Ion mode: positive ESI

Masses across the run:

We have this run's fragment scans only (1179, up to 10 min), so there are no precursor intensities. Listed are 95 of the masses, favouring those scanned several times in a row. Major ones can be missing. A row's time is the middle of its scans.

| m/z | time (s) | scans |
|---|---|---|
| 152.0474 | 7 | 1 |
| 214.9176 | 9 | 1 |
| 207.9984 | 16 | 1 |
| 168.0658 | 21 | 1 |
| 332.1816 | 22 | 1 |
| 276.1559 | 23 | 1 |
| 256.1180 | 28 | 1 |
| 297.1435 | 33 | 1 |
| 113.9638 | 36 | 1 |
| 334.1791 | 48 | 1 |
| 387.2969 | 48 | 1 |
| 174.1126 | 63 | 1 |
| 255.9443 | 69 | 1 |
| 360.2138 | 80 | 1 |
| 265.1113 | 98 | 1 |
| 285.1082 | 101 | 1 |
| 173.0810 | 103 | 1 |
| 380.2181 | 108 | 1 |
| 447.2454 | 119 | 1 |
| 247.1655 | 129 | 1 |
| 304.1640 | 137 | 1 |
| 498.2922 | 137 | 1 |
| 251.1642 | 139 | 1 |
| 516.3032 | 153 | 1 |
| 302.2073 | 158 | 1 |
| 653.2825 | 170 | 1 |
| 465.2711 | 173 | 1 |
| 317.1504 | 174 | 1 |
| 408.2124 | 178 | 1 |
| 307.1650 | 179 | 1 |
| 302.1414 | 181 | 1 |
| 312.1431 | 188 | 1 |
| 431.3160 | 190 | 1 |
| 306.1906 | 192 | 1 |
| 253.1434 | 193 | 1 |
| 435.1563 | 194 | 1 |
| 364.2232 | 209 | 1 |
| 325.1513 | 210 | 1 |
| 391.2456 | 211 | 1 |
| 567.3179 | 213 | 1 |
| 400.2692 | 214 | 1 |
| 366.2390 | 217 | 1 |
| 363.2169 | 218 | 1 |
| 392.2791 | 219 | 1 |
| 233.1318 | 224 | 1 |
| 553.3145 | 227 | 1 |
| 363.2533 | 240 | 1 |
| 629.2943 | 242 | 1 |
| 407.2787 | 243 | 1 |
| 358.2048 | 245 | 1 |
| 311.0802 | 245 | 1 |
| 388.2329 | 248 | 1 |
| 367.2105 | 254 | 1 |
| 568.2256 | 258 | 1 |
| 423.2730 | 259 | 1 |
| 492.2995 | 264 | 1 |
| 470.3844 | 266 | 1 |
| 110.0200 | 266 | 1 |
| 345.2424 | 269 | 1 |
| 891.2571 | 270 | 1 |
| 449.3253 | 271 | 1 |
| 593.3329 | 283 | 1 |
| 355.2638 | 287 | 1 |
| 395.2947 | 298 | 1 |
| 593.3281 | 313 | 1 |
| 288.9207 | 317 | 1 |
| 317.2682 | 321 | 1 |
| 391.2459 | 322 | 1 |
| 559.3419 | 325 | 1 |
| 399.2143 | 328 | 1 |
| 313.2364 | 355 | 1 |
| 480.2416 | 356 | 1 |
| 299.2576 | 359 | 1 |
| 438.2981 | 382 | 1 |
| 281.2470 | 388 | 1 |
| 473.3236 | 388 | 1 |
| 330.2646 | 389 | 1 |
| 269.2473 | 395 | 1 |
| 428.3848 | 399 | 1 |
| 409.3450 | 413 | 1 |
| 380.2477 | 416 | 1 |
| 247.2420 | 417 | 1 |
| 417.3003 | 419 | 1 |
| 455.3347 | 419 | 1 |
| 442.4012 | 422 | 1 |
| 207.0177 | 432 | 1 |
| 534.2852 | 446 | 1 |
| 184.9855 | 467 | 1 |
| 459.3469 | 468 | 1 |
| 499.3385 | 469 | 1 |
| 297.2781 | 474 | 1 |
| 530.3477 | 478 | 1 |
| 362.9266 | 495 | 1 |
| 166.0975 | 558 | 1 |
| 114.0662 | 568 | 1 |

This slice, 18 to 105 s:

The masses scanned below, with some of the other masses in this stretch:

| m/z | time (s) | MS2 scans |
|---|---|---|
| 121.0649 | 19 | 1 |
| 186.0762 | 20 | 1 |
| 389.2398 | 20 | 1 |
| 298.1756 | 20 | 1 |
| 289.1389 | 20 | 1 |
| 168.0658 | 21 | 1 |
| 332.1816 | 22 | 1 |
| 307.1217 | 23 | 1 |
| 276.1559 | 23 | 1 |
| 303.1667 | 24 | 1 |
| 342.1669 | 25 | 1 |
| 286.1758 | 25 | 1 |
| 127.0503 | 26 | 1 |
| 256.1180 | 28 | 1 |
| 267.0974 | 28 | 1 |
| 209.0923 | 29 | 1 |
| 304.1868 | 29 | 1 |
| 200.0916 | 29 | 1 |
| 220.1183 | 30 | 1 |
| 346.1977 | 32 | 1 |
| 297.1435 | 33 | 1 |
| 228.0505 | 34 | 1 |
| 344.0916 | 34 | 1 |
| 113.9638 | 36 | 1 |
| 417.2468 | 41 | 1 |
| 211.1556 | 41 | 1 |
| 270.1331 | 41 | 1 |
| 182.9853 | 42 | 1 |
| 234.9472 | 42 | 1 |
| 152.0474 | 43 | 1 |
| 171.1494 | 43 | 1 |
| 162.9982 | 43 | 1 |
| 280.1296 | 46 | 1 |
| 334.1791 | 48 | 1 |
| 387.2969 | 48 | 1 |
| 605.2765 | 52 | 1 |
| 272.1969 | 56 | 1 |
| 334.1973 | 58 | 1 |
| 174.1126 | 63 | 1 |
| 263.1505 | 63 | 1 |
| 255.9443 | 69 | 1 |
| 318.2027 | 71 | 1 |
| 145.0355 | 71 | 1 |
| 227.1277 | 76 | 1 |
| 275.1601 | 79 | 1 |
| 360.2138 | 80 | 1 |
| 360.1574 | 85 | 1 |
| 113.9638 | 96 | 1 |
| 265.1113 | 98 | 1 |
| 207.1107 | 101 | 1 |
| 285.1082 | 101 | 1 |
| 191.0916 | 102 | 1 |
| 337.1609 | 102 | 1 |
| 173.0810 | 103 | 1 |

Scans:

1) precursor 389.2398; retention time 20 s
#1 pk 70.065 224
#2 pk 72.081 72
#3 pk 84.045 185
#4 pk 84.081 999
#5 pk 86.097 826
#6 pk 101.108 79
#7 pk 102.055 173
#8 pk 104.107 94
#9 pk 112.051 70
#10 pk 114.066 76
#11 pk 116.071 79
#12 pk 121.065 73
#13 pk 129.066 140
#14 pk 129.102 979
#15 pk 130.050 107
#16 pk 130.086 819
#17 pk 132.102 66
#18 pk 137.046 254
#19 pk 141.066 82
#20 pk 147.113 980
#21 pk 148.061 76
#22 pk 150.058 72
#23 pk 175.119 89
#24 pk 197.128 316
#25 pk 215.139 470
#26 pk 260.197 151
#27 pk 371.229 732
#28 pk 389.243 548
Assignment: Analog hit: glutaminylleucyllysine | CC(C)CC(NC(=O)C(N)CCC(N)=O)C(=O)NC(CCCCN)C(=O)O | [M+H]+ | delta +0.9840 | +O -HN. Likely C17H32N4O6, observed as [M+H]+. Likely change: NH replaced by O (such as amide to acid). The link is tentative.
Annotated peaks:
- 70.065 = C4H8N+
- 72.081 = C4H10N+
- 84.045 = C4H6NO+
- 84.081 = C5H10N+
- 86.097 = C5H12N+
- 101.108 = C5H13N2+
- 102.055 = C4H8NO2+
- 116.071 = C5H10NO2+
- 129.066 = C5H9N2O2+
- 129.102 = C6H13N2O+
- 130.050 = C5H8NO3+
- 130.086 = C6H12NO2+
- 141.066 = C6H9N2O2+
- 147.113 = C6H15N2O2+
- 148.061 = C5H10NO4+
- 175.119 = C6H15N4O2+
- 197.128 = C10H17N2O2+ (C7H16N2O4 lost)
- 215.139 = C10H19N2O3+ (C7H14N2O3 lost)
- 260.197 = C12H26N3O3+ (C5H7NO3 lost)
- 371.229 = C17H31N4O5+ (H2O lost)
- 389.243 = C17H33N4O6+ (precursor)

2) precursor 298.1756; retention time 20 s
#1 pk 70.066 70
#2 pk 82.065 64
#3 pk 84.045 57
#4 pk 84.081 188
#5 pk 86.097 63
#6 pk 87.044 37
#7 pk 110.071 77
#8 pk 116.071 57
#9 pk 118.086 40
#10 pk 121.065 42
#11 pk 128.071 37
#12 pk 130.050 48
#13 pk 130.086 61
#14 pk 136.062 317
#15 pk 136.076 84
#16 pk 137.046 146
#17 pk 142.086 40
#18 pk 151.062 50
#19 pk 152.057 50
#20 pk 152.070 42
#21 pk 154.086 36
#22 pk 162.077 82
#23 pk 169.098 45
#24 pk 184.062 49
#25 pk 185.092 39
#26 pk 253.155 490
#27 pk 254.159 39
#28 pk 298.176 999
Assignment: Ion formula probably C14H24N3O4+. (p = 0.50).
Annotated peaks:
- 70.066 = C4H8N+
- 82.065 = C5H8N+
- 84.045 = C4H6NO+
- 84.081 = C5H10N+
- 86.097 = C5H12N+
- 87.044 = C4H7O2+
- 110.071 = C5H8N3+ (C9H16O4 lost)
- 116.071 = C5H10NO2+ (C9H14N2O2 lost)
- 118.086 = C5H12NO2+ (C9H12N2O2 lost)
- 121.065 = C8H9O+ (C6H15N3O3 lost)
- 128.071 = C6H10NO2+ (C8H14N2O2 lost)
- 130.050 = C5H8NO3+ (C9H16N2O lost)
- 130.086 = C6H12NO2+ (C8H12N2O2 lost)
- 136.076 = C8H10NO+ (C6H14N2O3 lost)
- 142.086 = C7H12NO2+ (C7H12N2O2 lost)
- 151.062 = C8H9NO2+•
- 152.070 = C8H10NO2+ (C6H14N2O2 lost)
- 154.086 = C8H12NO2+ (C6H12N2O2 lost)
- 162.077 = C6H12NO4+ (C8H12N2 lost)
- 169.098 = C8H13N2O2+ (C6H11NO2 lost)
- 185.092 = C8H13N2O3+ (C6H11NO lost)
- 253.155 = C13H21N2O3+ (CH3NO lost)
- 298.176 = C14H24N3O4+ (precursor)

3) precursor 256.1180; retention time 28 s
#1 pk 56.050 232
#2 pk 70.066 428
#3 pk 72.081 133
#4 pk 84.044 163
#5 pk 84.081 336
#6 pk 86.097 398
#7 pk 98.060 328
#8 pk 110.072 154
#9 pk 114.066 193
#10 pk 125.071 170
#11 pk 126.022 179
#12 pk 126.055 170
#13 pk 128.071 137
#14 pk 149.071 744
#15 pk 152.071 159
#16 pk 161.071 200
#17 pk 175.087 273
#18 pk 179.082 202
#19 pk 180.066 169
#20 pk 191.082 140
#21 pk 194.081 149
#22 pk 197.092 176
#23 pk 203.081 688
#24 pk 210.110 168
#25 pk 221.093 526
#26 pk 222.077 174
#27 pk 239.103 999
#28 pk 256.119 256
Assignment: Composition C12H18NO5+; not identified further. Another ion of the same compound would help confirm this. Much of the strong signal is not assigned to this ion.

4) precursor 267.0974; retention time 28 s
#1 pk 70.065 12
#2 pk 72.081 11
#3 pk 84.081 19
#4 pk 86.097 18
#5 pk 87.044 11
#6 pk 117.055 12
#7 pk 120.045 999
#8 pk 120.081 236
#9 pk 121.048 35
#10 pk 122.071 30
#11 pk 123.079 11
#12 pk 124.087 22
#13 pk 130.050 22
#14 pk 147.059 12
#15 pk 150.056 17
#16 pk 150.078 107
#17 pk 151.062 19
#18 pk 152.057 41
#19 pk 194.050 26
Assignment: Best structure, with high confidence: Aminobenzoyl-glutamate, Nc1ccc(C(=O)NC(CCC(=O)O)C(=O)O)cc1 (C12H14N2O5, [M+H]+). (p = 0.95). Class: Carboxylic acids and derivatives.
Ranked candidates for C12H14N2O5 [M+H]+:
- 0.95 Aminobenzoyl-glutamate, Nc1ccc(C(=O)NC(CCC(=O)O)C(=O)O)cc1
- 0.05 none of these
Annotated peaks:
- 120.045 = C7H6NO+ (C5H9NO4 lost)
- 120.081 = C8H10N+ (C4H5NO5 lost)

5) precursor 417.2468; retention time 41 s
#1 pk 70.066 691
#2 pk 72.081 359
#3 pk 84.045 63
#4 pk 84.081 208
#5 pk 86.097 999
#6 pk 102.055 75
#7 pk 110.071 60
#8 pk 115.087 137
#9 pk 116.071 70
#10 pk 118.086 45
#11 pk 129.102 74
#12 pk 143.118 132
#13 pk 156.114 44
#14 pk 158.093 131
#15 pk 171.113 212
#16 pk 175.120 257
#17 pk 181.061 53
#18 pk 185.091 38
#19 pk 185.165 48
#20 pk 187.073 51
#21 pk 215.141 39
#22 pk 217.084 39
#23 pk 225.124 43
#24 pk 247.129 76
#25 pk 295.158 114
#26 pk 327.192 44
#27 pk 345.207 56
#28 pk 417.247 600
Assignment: C17H33N6O6+; most likely C17H32N6O6 as [M+H]+. No structure assigned. (p = 0.87). Class: Polypeptides. This scan alone may not settle the call.
Ranked candidates for C17H32N6O6 [M+H]+:
- 0.07 glutamylleucylarginine, CC(C)CC(NC(=O)C(N)CCC(=O)O)C(=O)NC(CCCN=C(N)N)C(=O)O
- 0.05 CC(C)CC(NC(=O)CCC(N)C(=O)O)C(=O)NC(CCCN=C(N)N)C(=O)O
- 0.04 leucylglutamylarginine, CC(C)CC(N)C(=O)NC(CCC(=O)O)C(=O)NC(CCCN=C(N)N)C(=O)O
- 0.84 none of these
Annotated peaks:
- 70.066 = C4H8N+
- 72.081 = C4H10N+
- 84.045 = C4H6NO+
- 84.081 = C5H10N+
- 86.097 = C5H12N+
- 102.055 = C4H8NO2+
- 110.071 = C5H8N3+
- 115.087 = C5H11N2O+
- 116.071 = C5H10NO2+
- 118.086 = C5H12NO2+
- 129.102 = C6H13N2O+
- 143.118 = C7H15N2O+
- 156.114 = C7H14N3O+
- 158.093 = C6H12N3O2+
- 171.113 = C8H15N2O2+
- 175.120 = C6H15N4O2+
- 181.061 = C8H9N2O3+
- 185.165 = C10H21N2O+
- 187.073 = C8H7N6+
- 225.124 = C11H17N2O3+ (C6H16N4O3 lost)
- 247.129 = C10H19N2O5+ (C7H14N4O lost)
- 417.247 = C17H33N6O6+ (precursor)

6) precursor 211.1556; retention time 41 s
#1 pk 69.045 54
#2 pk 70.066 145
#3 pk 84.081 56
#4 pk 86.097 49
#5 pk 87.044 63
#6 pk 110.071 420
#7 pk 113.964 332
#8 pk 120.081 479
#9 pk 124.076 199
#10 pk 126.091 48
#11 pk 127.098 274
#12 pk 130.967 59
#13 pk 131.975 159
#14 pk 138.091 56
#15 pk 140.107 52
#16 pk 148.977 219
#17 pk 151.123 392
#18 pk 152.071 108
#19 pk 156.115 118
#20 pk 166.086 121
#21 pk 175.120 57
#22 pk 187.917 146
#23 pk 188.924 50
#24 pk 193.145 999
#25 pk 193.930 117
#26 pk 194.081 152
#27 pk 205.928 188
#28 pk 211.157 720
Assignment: Ion formula probably C10H19N4O+. This scan alone may not settle the call. (p = 0.81).
Annotated peaks:
- 69.045 = C3H5N2+ (C7H14N2O lost)
- 70.066 = C4H8N+ (C6H11N3O lost)
- 84.081 = C5H10N+ (C5H9N3O lost)
- 86.097 = C5H12N+ (C5H7N3O lost)
- 110.071 = C5H8N3+ (C5H11NO lost)
- 120.081 = C8H10N+ (C2H9N3O lost)
- 124.076 = C7H10NO+ (C3H9N3 lost)
- 126.091 = C7H12NO+ (C3H7N3 lost)
- 127.098 = C5H11N4+ (C5H8O lost)
- 138.091 = C8H12NO+ (C2H7N3 lost)
- 140.107 = C8H14NO+ (C2H5N3 lost)
- 151.123 = C9H15N2+ (CH4N2O lost)
- 193.145 = C10H17N4+ (H2O lost)
- 211.157 = C10H19N4O+ (precursor)

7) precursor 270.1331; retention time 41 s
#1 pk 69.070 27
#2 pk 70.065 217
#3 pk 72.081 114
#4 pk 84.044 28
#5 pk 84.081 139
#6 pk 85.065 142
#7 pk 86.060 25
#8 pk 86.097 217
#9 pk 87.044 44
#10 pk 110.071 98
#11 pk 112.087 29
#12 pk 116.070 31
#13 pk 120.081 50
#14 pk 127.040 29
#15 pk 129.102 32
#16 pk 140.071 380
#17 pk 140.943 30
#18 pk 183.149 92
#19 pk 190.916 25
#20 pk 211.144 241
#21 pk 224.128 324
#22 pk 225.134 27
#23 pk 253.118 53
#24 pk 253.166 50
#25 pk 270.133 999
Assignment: Losses from the precursor: CH2O2 to 224.128. Small ions: 140.071 C7H10NO2+, 120.081 C8H10N+, 116.070 C5H10NO2+, 112.087 C5H10N3+, 110.071 C5H8N3+, 87.044 C4H7O2+, 86.097 C5H12N+, 86.060 C4H8NO+, 85.065 C5H9O+, 84.081 C5H10N+, 84.044 C4H6NO+, 72.081 C4H10N+, 70.065 C4H8N+, 69.070 C5H9+. Possible markers: 110.071 (histidine immonium), 86.097 (leucine or isoleucine immonium), 84.081 (lysine or pipecolate immonium).

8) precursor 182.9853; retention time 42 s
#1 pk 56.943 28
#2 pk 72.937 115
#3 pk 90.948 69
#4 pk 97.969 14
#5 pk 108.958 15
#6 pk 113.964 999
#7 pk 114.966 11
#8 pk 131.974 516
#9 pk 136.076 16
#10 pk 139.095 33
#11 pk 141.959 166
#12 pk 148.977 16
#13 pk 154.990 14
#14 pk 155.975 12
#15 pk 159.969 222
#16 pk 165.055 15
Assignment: Reads as inorganic or metal-containing ion. (p = 0.80)

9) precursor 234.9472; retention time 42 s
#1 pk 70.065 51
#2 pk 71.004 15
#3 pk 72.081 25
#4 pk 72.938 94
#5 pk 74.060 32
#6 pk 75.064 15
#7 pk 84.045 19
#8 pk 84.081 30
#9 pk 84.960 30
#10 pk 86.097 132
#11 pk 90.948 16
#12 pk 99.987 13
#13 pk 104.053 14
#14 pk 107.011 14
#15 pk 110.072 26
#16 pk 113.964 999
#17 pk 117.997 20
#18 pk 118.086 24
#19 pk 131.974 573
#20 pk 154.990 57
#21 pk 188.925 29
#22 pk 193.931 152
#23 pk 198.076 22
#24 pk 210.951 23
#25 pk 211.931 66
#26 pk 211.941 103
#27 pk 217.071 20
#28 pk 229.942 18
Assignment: Reads as inorganic or metal-containing ion. (p = 0.80)

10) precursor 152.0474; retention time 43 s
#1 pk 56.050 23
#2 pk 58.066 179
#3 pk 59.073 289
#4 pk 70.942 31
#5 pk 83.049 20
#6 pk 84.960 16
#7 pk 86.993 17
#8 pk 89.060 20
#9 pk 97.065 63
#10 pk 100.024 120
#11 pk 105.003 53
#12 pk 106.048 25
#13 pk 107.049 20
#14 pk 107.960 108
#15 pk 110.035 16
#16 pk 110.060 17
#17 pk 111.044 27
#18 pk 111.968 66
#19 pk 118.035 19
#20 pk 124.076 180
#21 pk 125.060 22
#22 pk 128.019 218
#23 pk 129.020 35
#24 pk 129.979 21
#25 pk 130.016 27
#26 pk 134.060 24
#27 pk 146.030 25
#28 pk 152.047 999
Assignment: Ion formula probably C6H11KNO+. Another ion of the same compound would help confirm this.

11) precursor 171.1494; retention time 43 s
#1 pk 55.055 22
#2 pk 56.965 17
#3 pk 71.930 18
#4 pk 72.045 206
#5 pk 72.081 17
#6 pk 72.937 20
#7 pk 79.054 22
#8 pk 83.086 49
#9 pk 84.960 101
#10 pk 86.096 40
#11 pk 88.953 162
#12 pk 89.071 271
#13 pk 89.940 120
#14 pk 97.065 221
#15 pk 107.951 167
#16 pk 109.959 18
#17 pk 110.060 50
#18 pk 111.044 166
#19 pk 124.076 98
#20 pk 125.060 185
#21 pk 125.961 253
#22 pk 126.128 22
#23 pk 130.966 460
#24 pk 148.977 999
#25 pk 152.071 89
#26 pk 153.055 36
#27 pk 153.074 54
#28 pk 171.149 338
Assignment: Ion formula probably C9H19N2O+. Much of the strong signal is not assigned to this ion.

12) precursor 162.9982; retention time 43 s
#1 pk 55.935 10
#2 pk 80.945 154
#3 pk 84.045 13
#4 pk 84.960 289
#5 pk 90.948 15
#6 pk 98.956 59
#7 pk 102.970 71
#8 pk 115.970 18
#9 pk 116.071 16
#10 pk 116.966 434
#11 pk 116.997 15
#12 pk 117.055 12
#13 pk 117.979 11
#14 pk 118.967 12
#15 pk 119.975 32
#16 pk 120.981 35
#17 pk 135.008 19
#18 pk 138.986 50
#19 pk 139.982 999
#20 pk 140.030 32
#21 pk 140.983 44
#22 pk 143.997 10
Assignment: Reads as inorganic or metal-containing ion. This scan alone may not settle the call. (p = 0.78)

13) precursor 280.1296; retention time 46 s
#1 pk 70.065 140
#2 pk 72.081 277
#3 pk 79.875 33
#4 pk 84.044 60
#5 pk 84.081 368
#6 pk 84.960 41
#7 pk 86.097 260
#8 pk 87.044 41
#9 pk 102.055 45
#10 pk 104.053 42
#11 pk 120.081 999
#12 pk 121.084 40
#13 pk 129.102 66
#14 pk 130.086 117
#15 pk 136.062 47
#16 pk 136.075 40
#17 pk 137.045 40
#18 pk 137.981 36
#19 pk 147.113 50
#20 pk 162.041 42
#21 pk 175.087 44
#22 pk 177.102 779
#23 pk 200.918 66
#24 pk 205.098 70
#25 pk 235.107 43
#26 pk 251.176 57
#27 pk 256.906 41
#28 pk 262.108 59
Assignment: C13H18N3O4+; most likely C13H17N3O4 as [M+H]+. No structure assigned. (p = 0.93). Class: Carboxylic acids and derivatives.
Ranked candidates for C13H17N3O4 [M+H]+:
- 0.16 Gly-Phe-Gly, NCC(=O)NC(Cc1ccccc1)C(=O)NCC(=O)O
- 0.07 Gly-Gly-Phe, NCC(=O)NCC(=O)NC(Cc1ccccc1)C(=O)O
- 0.06 Phe-Gly-Gly, NC(Cc1ccccc1)C(=O)NCC(=O)NCC(=O)O
- 0.71 none of these
Annotated peaks:
- 70.065 = C4H8N+
- 72.081 = C4H10N+
- 84.044 = C4H6NO+ (C9H12N2O3 lost)
- 84.081 = C5H10N+ (C8H8N2O4 lost)
- 86.097 = C5H12N+ (C8H6N2O4 lost)
- 87.044 = C4H7O2+ (C9H11N3O2 lost)
- 102.055 = C4H8NO2+ (C9H10N2O2 lost)
- 120.081 = C8H10N+ (C5H8N2O4 lost)
- 129.102 = C6H13N2O+ (C7H5NO3 lost)
- 130.086 = C6H12NO2+ (C7H6N2O2 lost)
- 175.087 = C10H11N2O+ (C3H7NO3 lost)
- 177.102 = C10H13N2O+ (C3H5NO3 lost)
- 205.098 = C11H13N2O2+ (C2H5NO2 lost)
- 235.107 = C12H15N2O3+ (CH3NO lost)

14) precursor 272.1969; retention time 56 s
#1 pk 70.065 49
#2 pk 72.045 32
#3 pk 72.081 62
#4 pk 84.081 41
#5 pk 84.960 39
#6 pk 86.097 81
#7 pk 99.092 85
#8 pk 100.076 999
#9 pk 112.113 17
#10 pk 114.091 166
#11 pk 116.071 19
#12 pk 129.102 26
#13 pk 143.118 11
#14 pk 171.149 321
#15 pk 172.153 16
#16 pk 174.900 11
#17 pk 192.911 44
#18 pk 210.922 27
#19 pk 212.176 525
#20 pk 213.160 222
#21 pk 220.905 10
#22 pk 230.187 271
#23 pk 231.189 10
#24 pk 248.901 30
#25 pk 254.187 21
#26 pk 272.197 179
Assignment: Composition C13H26N3O3+; not identified further. (p = 1.00). Class: Carboxylic acids and derivatives.
Annotated peaks:
- 70.065 = C4H8N+
- 72.081 = C4H10N+
- 84.081 = C5H10N+ (C8H16N2O3 lost)
- 86.097 = C5H12N+ (C8H14N2O3 lost)
- 99.092 = C5H11N2+ (C8H15NO3 lost)
- 100.076 = C5H10NO+ (C8H16N2O2 lost)
- 114.091 = C6H12NO+ (C7H14N2O2 lost)
- 171.149 = C9H19N2O+ (C4H7NO2 lost)
- 212.176 = C11H22N3O+ (C2H4O2 lost)
- 213.160 = C11H21N2O2+ (C2H5NO lost)
- 230.187 = C11H24N3O2+ (C2H2O lost)
- 272.197 = C13H26N3O3+ (precursor)

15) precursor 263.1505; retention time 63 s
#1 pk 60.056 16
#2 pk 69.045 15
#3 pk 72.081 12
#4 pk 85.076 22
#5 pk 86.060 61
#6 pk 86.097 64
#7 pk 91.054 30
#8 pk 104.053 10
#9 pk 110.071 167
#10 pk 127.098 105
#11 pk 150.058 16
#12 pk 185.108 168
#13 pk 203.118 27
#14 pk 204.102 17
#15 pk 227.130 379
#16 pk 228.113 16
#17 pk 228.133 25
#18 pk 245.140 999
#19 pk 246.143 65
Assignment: Formula only (level 4): C13H18N4O2, [M+H]+.
Annotated peaks:
- 86.060 = C4H8NO+ (C9H11N3O lost)
- 86.097 = C5H12N+ (C8H7N3O2 lost)
- 110.071 = C5H8N3+ (C8H11NO2 lost)
- 127.098 = C5H11N4+ (C8H8O2 lost)
- 185.108 = C12H13N2+ (CH6N2O2 lost)
- 227.130 = C13H15N4+ (2 H2O lost)
- 245.140 = C13H17N4O+ (H2O lost)

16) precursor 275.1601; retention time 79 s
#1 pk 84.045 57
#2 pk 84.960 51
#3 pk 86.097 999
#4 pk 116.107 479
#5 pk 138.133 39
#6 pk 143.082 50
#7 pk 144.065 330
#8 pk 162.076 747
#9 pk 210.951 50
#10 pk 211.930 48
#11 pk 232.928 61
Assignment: C12H23N2O5+; most likely C12H22N2O5 as [M+H]+. No structure assigned. (p = 0.96). Class: Carboxylic acids and derivatives.
Ranked candidates for C12H22N2O5 [M+H]+:
- 0.11 COC(=O)C(CCC(=O)O)NC(=O)C(N)CC(C)C (in silico)
- 0.89 none of these
Annotated peaks:
- 84.045 = C4H6NO+ (C8H17NO4 lost)
- 86.097 = C5H12N+ (C7H11NO5 lost)
- 116.107 = C6H14NO+ (C6H9NO4 lost)
- 143.082 = C6H11N2O2+ (C6H12O3 lost)
- 144.065 = C6H10NO3+ (C6H13NO2 lost)
- 162.076 = C6H12NO4+ (C6H11NO lost)

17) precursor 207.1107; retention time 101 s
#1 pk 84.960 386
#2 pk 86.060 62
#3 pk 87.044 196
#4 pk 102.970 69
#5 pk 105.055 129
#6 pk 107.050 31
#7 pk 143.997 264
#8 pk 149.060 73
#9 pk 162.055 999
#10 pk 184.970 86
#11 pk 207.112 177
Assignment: Small ions: 87.044 C4H7O2+, 86.060 C4H8NO+.

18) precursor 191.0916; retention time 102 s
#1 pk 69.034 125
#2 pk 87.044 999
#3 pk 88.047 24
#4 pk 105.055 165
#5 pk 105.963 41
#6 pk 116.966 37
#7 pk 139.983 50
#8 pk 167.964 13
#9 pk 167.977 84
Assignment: C8H15O5+; most likely C8H14O5 as [M+H]+. No structure assigned. (p = 0.96).
Ranked candidates for C8H14O5 [M+H]+:
- 0.26 CC(O)CC(=O)OC(C)CC(=O)O
- 0.74 none of these
Annotated peaks:
- 69.034 = C4H5O+ (C4H10O4 lost)
- 87.044 = C4H7O2+ (C4H8O3 lost)
- 105.055 = C4H9O3+ (C4H6O2 lost)

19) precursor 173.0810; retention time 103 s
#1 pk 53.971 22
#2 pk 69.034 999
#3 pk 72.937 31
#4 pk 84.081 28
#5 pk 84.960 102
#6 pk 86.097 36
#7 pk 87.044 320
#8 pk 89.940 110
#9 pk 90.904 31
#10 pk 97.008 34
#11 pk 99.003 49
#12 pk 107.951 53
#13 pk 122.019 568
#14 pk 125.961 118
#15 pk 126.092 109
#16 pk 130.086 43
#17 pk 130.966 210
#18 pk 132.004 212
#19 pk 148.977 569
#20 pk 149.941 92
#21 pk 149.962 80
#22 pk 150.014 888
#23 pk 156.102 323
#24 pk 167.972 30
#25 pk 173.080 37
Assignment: Composition C8H13O4+; not identified further. This scan alone may not settle the call. Much of the strong signal is not assigned to this ion.

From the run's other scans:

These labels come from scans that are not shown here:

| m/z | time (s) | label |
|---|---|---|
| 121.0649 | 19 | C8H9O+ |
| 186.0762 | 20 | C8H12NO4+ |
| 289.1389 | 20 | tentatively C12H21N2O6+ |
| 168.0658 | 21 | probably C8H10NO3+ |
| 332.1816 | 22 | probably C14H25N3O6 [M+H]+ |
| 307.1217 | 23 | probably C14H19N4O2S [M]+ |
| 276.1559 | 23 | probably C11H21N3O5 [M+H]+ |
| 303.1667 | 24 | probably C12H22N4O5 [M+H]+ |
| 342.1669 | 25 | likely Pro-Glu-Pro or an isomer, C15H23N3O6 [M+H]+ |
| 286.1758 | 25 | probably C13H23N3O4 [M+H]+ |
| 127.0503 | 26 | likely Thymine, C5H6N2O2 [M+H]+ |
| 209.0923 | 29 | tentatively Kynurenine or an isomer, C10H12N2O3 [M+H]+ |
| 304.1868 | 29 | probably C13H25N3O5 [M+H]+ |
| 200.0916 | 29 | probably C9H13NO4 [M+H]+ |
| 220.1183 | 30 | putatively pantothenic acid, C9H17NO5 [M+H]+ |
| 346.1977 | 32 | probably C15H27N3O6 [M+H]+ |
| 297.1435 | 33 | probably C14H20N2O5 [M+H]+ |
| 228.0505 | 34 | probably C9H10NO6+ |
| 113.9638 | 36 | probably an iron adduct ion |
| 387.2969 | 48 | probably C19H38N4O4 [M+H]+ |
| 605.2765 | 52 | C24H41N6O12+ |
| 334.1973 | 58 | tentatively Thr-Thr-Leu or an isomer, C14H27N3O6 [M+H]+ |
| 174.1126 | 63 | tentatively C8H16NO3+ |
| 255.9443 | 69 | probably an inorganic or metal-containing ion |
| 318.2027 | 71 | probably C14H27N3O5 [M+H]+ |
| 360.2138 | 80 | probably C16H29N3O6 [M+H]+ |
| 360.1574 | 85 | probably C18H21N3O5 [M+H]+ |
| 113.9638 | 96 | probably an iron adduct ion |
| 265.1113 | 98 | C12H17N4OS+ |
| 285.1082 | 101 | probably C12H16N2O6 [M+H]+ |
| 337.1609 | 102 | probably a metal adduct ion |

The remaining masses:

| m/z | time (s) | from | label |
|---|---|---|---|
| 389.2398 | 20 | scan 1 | probably C17H32N4O6 [M+H]+ |
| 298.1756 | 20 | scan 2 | tentatively C14H24N3O4+ |
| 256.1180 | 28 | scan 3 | probably C12H18NO5+ (the spectrum may be mixed) |
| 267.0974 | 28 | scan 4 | Aminobenzoyl-glutamate, C12H14N2O5 [M+H]+ |
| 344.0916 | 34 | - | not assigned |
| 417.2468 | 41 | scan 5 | probably C17H32N6O6 [M+H]+ |
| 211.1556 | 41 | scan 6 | tentatively C10H19N4O+ |
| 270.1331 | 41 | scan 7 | not assigned |
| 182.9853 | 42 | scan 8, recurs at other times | probably an inorganic or metal-containing ion (perhaps background, or a peak's tail) |
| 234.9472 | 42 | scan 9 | probably an inorganic or metal-containing ion |
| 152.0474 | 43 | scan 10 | tentatively C6H11KNO+ |
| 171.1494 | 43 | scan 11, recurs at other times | tentatively C9H19N2O+ (the spectrum may be mixed) (perhaps background, or a peak's tail) |
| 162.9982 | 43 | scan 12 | probably an inorganic or metal-containing ion |
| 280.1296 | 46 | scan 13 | probably C13H17N3O4 [M+H]+ |
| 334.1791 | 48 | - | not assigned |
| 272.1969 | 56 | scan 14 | C13H26N3O3+ |
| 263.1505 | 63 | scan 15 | probably C13H18N4O2 [M+H]+ |
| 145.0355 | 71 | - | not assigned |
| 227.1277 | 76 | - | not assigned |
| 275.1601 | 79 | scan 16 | probably C12H22N2O5 [M+H]+ |
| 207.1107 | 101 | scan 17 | not assigned |
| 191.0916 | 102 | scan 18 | probably C8H14O5 [M+H]+ |
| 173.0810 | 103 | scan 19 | probably C8H13O4+ (the spectrum may be mixed) |